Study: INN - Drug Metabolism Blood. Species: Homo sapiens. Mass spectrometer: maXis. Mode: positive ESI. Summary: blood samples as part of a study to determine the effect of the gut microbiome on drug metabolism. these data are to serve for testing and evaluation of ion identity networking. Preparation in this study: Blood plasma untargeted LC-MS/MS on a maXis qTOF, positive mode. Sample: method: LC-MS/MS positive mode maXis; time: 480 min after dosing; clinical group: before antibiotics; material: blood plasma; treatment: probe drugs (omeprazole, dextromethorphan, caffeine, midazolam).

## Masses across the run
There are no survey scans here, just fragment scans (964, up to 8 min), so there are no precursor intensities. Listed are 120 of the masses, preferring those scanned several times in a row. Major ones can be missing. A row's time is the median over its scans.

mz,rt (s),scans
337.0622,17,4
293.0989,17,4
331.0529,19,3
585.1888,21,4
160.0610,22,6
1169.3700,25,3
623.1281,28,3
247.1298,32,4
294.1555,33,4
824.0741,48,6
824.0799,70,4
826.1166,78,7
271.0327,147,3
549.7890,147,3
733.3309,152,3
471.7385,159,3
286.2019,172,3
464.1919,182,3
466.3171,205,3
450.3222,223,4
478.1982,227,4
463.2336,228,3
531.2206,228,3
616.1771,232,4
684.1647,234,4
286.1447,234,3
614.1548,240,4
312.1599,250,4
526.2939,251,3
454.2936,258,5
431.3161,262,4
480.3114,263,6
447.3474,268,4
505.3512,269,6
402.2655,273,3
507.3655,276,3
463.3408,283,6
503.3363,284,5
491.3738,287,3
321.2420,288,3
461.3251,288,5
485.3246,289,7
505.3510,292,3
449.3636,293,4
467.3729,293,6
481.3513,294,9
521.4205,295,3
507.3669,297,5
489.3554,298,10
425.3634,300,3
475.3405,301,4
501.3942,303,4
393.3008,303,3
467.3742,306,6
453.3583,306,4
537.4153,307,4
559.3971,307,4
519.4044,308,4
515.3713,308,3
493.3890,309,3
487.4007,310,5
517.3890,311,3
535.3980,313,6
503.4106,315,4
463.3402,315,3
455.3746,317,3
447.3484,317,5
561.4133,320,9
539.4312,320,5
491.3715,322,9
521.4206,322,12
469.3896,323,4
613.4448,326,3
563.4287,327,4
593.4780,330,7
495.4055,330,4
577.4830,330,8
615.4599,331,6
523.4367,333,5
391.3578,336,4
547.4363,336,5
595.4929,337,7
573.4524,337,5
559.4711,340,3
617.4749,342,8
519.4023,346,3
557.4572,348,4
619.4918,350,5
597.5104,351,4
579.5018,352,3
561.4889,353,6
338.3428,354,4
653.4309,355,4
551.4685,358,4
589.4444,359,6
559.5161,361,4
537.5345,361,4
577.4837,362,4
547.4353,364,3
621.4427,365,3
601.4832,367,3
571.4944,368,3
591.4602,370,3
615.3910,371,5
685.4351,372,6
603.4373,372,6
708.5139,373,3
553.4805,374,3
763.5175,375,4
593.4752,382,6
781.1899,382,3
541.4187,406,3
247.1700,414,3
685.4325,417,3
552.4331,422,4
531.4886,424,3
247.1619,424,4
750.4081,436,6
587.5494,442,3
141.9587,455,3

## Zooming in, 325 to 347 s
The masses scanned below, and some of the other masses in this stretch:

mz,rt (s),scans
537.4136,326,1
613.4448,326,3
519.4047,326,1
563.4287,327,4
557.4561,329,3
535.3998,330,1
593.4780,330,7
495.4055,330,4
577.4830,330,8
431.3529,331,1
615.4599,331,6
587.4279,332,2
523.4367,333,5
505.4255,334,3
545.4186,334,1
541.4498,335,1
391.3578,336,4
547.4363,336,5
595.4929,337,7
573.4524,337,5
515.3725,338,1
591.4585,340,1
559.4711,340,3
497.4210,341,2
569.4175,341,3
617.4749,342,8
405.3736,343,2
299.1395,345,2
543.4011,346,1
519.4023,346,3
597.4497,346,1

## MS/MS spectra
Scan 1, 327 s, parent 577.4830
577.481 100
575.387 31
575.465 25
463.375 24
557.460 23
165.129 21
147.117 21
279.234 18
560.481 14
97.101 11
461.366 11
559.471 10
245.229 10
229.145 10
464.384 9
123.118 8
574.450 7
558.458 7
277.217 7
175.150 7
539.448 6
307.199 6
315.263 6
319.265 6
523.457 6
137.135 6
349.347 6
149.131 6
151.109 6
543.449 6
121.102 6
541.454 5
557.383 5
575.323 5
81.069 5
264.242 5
Best ion formula, uncertain: C36H65O5+. Estimated probability 0.61.
Annotated peaks: 577.481 C36H65O5+ (precursor); 559.471 C36H63O4+ (H2O lost); 523.457 C36H59O2+ (3 H2O lost); 463.375 C29H51O4+; 461.366 C29H49O4+; 349.347 C24H45O+; 319.265 C21H35O2+; 279.234 C18H31O2+; 277.217 C18H29O2+; 245.229 C18H29+; 229.145 C12H21O4+; 175.150 C13H19+; 165.129 C11H17O+; 149.131 C11H17+; 147.117 C11H15+; 123.118 C9H15+; 121.102 C9H13+; 97.101 C7H13+; 81.069 C6H9+

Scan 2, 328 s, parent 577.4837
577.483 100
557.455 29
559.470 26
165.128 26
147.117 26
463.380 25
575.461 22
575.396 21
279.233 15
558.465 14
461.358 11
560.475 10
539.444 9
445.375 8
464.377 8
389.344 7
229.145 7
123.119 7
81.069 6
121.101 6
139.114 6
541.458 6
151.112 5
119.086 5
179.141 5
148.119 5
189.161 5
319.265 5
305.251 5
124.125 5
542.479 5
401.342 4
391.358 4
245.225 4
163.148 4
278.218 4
Best ion formula, uncertain: C36H65O5+. Estimated probability 0.51.
Annotated peaks: 577.483 C36H65O5+ (precursor); 559.470 C36H63O4+ (H2O lost); 541.458 C36H61O3+ (2 H2O lost); 463.380 C29H51O4+; 461.358 C29H49O4+; 401.342 C27H45O2+; 391.358 C26H47O2+; 389.344 C26H45O2+; 319.265 C21H35O2+; 305.251 C20H33O2+; 279.233 C18H31O2+; 245.225 C18H29+; 229.145 C12H21O4+; 179.141 C12H19O+; 165.128 C11H17O+; 163.148 C12H19+; 151.112 C10H15O+; 147.117 C11H15+; 139.114 C9H15O+; 121.101 C9H13+; 119.086 C9H11+; 81.069 C6H9+

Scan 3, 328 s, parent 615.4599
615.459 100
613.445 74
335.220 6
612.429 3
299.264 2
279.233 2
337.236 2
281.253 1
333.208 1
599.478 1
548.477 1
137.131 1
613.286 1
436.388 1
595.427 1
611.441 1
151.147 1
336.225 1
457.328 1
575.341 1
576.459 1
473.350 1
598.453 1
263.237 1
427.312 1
C36H64NaO6+; most likely C36H64O6 as [M+Na]+. No structure assigned.

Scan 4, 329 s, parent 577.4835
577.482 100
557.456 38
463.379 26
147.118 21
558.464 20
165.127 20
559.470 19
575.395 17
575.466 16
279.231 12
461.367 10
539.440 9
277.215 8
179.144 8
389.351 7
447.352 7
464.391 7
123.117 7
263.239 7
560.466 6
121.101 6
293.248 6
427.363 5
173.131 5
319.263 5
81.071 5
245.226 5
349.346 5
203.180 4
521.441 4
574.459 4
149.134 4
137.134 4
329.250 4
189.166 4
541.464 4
Best ion formula, uncertain: C36H65O5+. Estimated probability 0.51.
Annotated peaks: 577.482 C36H65O5+ (precursor); 559.470 C36H63O4+ (H2O lost); 541.464 C36H61O3+ (2 H2O lost); 463.379 C29H51O4+; 461.367 C29H49O4+; 349.346 C24H45O+; 319.263 C21H35O2+; 293.248 C19H33O2+; 279.231 C18H31O2+; 277.215 C18H29O2+; 263.239 C18H31O+; 245.226 C18H29+; 203.180 C15H23+; 179.144 C12H19O+; 173.131 C13H17+; 165.127 C11H17O+; 149.134 C11H17+; 147.118 C11H15+; 137.134 C10H17+; 123.117 C9H15+; 121.101 C9H13+; 81.071 C6H9+

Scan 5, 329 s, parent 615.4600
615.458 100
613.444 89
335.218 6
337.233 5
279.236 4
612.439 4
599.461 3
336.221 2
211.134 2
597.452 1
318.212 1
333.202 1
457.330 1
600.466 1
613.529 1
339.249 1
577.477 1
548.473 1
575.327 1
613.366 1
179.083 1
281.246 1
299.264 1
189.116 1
Best ion formula, uncertain: C36H64NaO6+. A better scan would help confirm this.

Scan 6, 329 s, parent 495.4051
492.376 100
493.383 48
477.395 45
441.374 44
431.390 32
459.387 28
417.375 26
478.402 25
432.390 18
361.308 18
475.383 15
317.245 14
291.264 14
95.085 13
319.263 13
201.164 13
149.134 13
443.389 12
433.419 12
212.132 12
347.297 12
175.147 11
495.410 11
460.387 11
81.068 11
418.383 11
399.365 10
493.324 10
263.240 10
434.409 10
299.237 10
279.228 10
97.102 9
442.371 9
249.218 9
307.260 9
Best ion formula, uncertain: C30H55O5+. Estimated probability 0.65.
Annotated peaks: 495.410 C30H55O5+ (precursor); 477.395 C30H53O4+ (H2O lost); 459.387 C30H51O3+ (2 H2O lost); 441.374 C30H49O2+ (3 H2O lost); 431.390 C29H51O2+ (CH2O2 + H2O lost); 417.375 C28H49O2+ (C2H6O3 lost); 399.365 C28H47O+; 361.308 C24H41O2+; 347.297 C23H39O2+; 319.263 C21H35O2+; 307.260 C20H35O2+; 263.240 C18H31O+; 201.164 C15H21+; 175.147 C13H19+; 149.134 C11H17+; 97.102 C7H13+; 95.085 C7H11+; 81.068 C6H9+

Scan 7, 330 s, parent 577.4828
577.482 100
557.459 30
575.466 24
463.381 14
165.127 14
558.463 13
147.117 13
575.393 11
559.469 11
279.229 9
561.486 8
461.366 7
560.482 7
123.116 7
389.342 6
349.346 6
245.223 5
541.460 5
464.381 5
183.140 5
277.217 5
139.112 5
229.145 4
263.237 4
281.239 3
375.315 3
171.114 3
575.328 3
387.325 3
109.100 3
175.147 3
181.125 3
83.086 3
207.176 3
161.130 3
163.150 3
Best ion formula, uncertain: C36H65O5+. Estimated probability 0.81.
Annotated peaks: 577.482 C36H65O5+ (precursor); 559.469 C36H63O4+ (H2O lost); 541.460 C36H61O3+ (2 H2O lost); 463.381 C29H51O4+; 461.366 C29H49O4+; 389.342 C26H45O2+; 387.325 C26H43O2+; 349.346 C24H45O+; 279.229 C18H31O2+; 277.217 C18H29O2+; 263.237 C18H31O+; 229.145 C12H21O4+; 207.176 C14H23O+; 183.140 C11H19O2+; 175.147 C13H19+; 165.127 C11H17O+; 163.150 C12H19+; 147.117 C11H15+; 139.112 C9H15O+; 123.116 C9H15+; 109.100 C8H13+; 83.086 C6H11+

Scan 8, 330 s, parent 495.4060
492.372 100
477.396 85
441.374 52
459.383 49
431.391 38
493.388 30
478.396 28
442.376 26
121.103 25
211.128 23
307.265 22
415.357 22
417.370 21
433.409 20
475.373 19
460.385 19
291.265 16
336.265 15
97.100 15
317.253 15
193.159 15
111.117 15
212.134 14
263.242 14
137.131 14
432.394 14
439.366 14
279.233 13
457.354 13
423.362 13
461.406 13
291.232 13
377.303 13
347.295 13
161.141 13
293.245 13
Best ion formula, uncertain: C30H55O5+. Estimated probability 0.64.
Annotated peaks: 477.396 C30H53O4+ (H2O lost); 459.383 C30H51O3+ (2 H2O lost); 441.374 C30H49O2+ (3 H2O lost); 433.409 C29H53O2+ (CH2O3 lost); 431.391 C29H51O2+ (CH2O2 + H2O lost); 423.362 C30H47O+; 417.370 C28H49O2+ (C2H6O3 lost); 415.357 C28H47O2+; 377.303 C24H41O3+; 347.295 C23H39O2+; 307.265 C20H35O2+; 293.245 C19H33O2+; 291.265 C20H35O+; 291.232 C19H31O2+; 279.233 C18H31O2+; 193.159 C13H21O+; 137.131 C10H17+; 121.103 C9H13+; 111.117 C8H15+; 97.100 C7H13+

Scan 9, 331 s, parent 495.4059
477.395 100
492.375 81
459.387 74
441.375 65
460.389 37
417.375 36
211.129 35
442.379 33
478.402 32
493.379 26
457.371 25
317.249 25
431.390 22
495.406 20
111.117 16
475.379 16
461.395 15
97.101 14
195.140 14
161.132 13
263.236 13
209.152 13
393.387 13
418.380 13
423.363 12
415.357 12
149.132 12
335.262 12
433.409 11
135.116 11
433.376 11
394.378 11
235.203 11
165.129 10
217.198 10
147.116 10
Best ion formula, uncertain: C30H55O5+. Estimated probability 0.83.
Annotated peaks: 495.406 C30H55O5+ (precursor); 477.395 C30H53O4+ (H2O lost); 459.387 C30H51O3+ (2 H2O lost); 441.375 C30H49O2+ (3 H2O lost); 433.409 C29H53O2+ (CH2O3 lost); 431.390 C29H51O2+ (CH2O2 + H2O lost); 423.363 C30H47O+; 417.375 C28H49O2+ (C2H6O3 lost); 415.357 C28H47O2+; 335.262 C21H35O3+; 263.236 C18H31O+; 209.152 C13H21O2+; 195.140 C12H19O2+; 161.132 C12H17+; 149.132 C11H17+; 147.116 C11H15+; 135.116 C10H15+; 111.117 C8H15+; 97.101 C7H13+

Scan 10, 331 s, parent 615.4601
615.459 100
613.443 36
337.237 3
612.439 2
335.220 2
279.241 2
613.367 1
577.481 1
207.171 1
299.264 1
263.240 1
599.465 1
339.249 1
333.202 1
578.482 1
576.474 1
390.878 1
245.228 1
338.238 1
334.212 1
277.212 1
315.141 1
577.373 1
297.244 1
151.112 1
C36H64NaO6+; most likely C36H64O6 as [M+Na]+. No structure assigned.

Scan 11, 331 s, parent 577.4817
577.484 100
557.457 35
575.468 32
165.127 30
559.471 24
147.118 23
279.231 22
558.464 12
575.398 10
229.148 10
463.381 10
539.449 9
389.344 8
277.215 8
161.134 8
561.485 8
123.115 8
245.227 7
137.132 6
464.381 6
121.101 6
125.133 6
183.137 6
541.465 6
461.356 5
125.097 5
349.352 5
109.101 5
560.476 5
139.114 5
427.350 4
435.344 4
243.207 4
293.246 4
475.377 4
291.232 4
Best ion formula, uncertain: C36H65O5+. Estimated probability 0.83.
Annotated peaks: 577.484 C36H65O5+ (precursor); 559.471 C36H63O4+ (H2O lost); 541.465 C36H61O3+ (2 H2O lost); 475.377 C30H51O4+; 463.381 C29H51O4+; 435.344 C27H47O4+; 389.344 C26H45O2+; 293.246 C19H33O2+; 291.232 C19H31O2+; 279.231 C18H31O2+; 277.215 C18H29O2+; 245.227 C18H29+; 183.137 C11H19O2+; 165.127 C11H17O+; 161.134 C12H17+; 147.118 C11H15+; 137.132 C10H17+; 125.133 C9H17+; 125.097 C8H13O+; 123.115 C9H15+; 121.101 C9H13+; 109.101 C8H13+

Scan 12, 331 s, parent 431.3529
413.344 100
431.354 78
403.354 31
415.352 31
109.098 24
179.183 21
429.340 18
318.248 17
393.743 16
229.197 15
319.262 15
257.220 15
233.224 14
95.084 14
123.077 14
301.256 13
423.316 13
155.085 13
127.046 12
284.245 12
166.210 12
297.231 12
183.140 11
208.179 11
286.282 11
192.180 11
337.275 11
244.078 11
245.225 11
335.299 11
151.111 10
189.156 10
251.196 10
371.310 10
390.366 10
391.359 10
Best ion formula, uncertain: C28H47O3+.

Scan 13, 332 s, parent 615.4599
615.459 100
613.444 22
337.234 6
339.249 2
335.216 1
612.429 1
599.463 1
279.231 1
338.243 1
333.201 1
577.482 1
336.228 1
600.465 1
C36H64NaO6+; most likely C36H64O6 as [M+Na]+. No structure assigned.

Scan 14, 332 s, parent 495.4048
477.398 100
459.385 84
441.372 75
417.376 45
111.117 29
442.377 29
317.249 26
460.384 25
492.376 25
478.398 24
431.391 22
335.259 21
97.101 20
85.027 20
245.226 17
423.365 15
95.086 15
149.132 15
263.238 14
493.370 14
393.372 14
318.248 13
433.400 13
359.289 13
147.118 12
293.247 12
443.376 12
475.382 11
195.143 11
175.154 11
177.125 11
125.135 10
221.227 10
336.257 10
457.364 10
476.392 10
Best ion formula, uncertain: C30H55O5+. Estimated probability 0.88.
Annotated peaks: 477.398 C30H53O4+ (H2O lost); 459.385 C30H51O3+ (2 H2O lost); 441.372 C30H49O2+ (3 H2O lost); 433.400 C29H53O2+ (CH2O3 lost); 431.391 C29H51O2+ (CH2O2 + H2O lost); 423.365 C30H47O+; 417.376 C28H49O2+ (C2H6O3 lost); 393.372 C26H49O2+; 335.259 C21H35O3+; 293.247 C19H33O2+; 263.238 C18H31O+; 245.226 C18H29+; 221.227 C16H29+; 149.132 C11H17+; 147.118 C11H15+; 111.117 C8H15+; 97.101 C7H13+; 95.086 C7H11+; 85.027 C4H5O2+

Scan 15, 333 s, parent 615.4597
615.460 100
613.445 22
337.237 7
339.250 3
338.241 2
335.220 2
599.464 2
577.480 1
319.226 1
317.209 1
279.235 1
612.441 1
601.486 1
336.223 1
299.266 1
C36H64NaO6+; most likely C36H64O6 as [M+Na]+. No structure assigned.

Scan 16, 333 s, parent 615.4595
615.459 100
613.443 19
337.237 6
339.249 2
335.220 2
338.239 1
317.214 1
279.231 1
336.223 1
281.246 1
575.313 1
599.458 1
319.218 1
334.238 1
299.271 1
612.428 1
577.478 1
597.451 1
C36H64NaO6+; most likely C36H64O6 as [M+Na]+. No structure assigned.

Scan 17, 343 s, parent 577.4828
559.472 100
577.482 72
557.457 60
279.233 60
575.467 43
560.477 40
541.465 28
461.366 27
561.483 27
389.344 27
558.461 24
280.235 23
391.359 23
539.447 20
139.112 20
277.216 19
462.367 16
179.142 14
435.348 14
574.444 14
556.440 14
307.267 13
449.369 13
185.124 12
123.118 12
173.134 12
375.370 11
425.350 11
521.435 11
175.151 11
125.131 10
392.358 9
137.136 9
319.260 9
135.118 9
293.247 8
Best ion formula, uncertain: C36H65O5+. Estimated probability 0.79.
Annotated peaks: 577.482 C36H65O5+ (precursor); 559.472 C36H63O4+ (H2O lost); 541.465 C36H61O3+ (2 H2O lost); 461.366 C29H49O4+; 435.348 C27H47O4+; 391.359 C26H47O2+; 389.344 C26H45O2+; 319.260 C21H35O2+; 293.247 C19H33O2+; 279.233 C18H31O2+; 277.216 C18H29O2+; 179.142 C12H19O+; 173.134 C13H17+; 139.112 C9H15O+; 135.118 C10H15+; 123.118 C9H15+

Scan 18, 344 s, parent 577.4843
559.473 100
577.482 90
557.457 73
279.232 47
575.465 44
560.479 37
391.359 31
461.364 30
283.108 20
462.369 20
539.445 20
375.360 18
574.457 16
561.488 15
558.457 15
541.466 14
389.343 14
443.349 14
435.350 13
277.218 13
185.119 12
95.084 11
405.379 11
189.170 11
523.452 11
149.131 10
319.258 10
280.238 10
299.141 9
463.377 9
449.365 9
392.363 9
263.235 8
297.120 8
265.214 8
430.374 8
Best ion formula, uncertain: C36H65O5+. Estimated probability 0.82.
Annotated peaks: 577.482 C36H65O5+ (precursor); 559.473 C36H63O4+ (H2O lost); 541.466 C36H61O3+ (2 H2O lost); 523.452 C36H59O2+ (3 H2O lost); 463.377 C29H51O4+; 461.364 C29H49O4+; 449.365 C28H49O4+; 435.350 C27H47O4+; 391.359 C26H47O2+; 389.343 C26H45O2+; 375.360 C26H47O+; 279.232 C18H31O2+; 277.218 C18H29O2+; 265.214 C17H29O2+; 263.235 C18H31O+; 185.119 C10H17O3+; 149.131 C11H17+; 95.084 C7H11+

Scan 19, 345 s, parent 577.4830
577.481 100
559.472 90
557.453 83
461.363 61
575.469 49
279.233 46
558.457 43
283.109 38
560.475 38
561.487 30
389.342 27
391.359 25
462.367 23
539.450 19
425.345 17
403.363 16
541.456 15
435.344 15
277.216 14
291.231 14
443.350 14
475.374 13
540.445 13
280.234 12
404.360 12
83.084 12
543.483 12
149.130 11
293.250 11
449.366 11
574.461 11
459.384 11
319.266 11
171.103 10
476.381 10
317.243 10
Best ion formula, uncertain: C36H65O5+. Estimated probability 0.81.
Annotated peaks: 577.481 C36H65O5+ (precursor); 559.472 C36H63O4+ (H2O lost); 541.456 C36H61O3+ (2 H2O lost); 475.374 C30H51O4+; 461.363 C29H49O4+; 459.384 C30H51O3+; 449.366 C28H49O4+; 435.344 C27H47O4+; 391.359 C26H47O2+; 389.342 C26H45O2+; 319.266 C21H35O2+; 293.250 C19H33O2+; 291.231 C19H31O2+; 279.233 C18H31O2+; 277.216 C18H29O2+; 171.103 C9H15O3+; 83.084 C6H11+

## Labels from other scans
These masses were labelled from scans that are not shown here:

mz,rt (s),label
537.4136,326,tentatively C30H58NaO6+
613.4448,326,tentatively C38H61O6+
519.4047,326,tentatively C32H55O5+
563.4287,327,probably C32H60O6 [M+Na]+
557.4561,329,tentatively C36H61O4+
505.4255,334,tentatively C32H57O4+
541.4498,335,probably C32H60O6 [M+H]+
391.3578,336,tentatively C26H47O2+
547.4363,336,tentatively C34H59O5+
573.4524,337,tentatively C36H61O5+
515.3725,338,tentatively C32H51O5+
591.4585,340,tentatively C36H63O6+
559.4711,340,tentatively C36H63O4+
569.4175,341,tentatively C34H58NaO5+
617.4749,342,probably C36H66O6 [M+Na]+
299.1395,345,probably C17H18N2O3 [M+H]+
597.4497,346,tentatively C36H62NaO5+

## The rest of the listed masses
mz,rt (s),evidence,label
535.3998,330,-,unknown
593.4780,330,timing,probably [M+H]+ of the molecule that gives 615.4599 (C36H64O6)
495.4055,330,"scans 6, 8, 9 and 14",tentatively C30H55O5+
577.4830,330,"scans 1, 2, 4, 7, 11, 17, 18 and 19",tentatively C36H65O5+
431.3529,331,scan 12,tentatively C28H47O3+
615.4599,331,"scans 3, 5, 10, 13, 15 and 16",probably C36H64O6 [M+Na]+
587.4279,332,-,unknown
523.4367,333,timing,probably [M+H-H2O]+ of the molecule that gives 541.4498 (C32H60O6)
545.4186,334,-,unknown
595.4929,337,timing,probably [M+H]+ of the molecule that gives 617.4749 (C36H66O6)
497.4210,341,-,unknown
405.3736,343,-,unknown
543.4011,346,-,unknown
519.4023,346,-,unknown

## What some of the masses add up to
- At 331 s, 2 masses probably come from one molecule, C36H64O6: 615.4599 [M+Na]+ and 593.4780 [M+H]+.
- At 335 s, 2 masses probably come from one molecule, C32H60O6: 541.4498 [M+H]+ and 523.4367 [M+H-H2O]+.
- At 342 s, 2 masses probably come from one molecule, C36H66O6: 617.4749 [M+Na]+ and 595.4929 [M+H]+.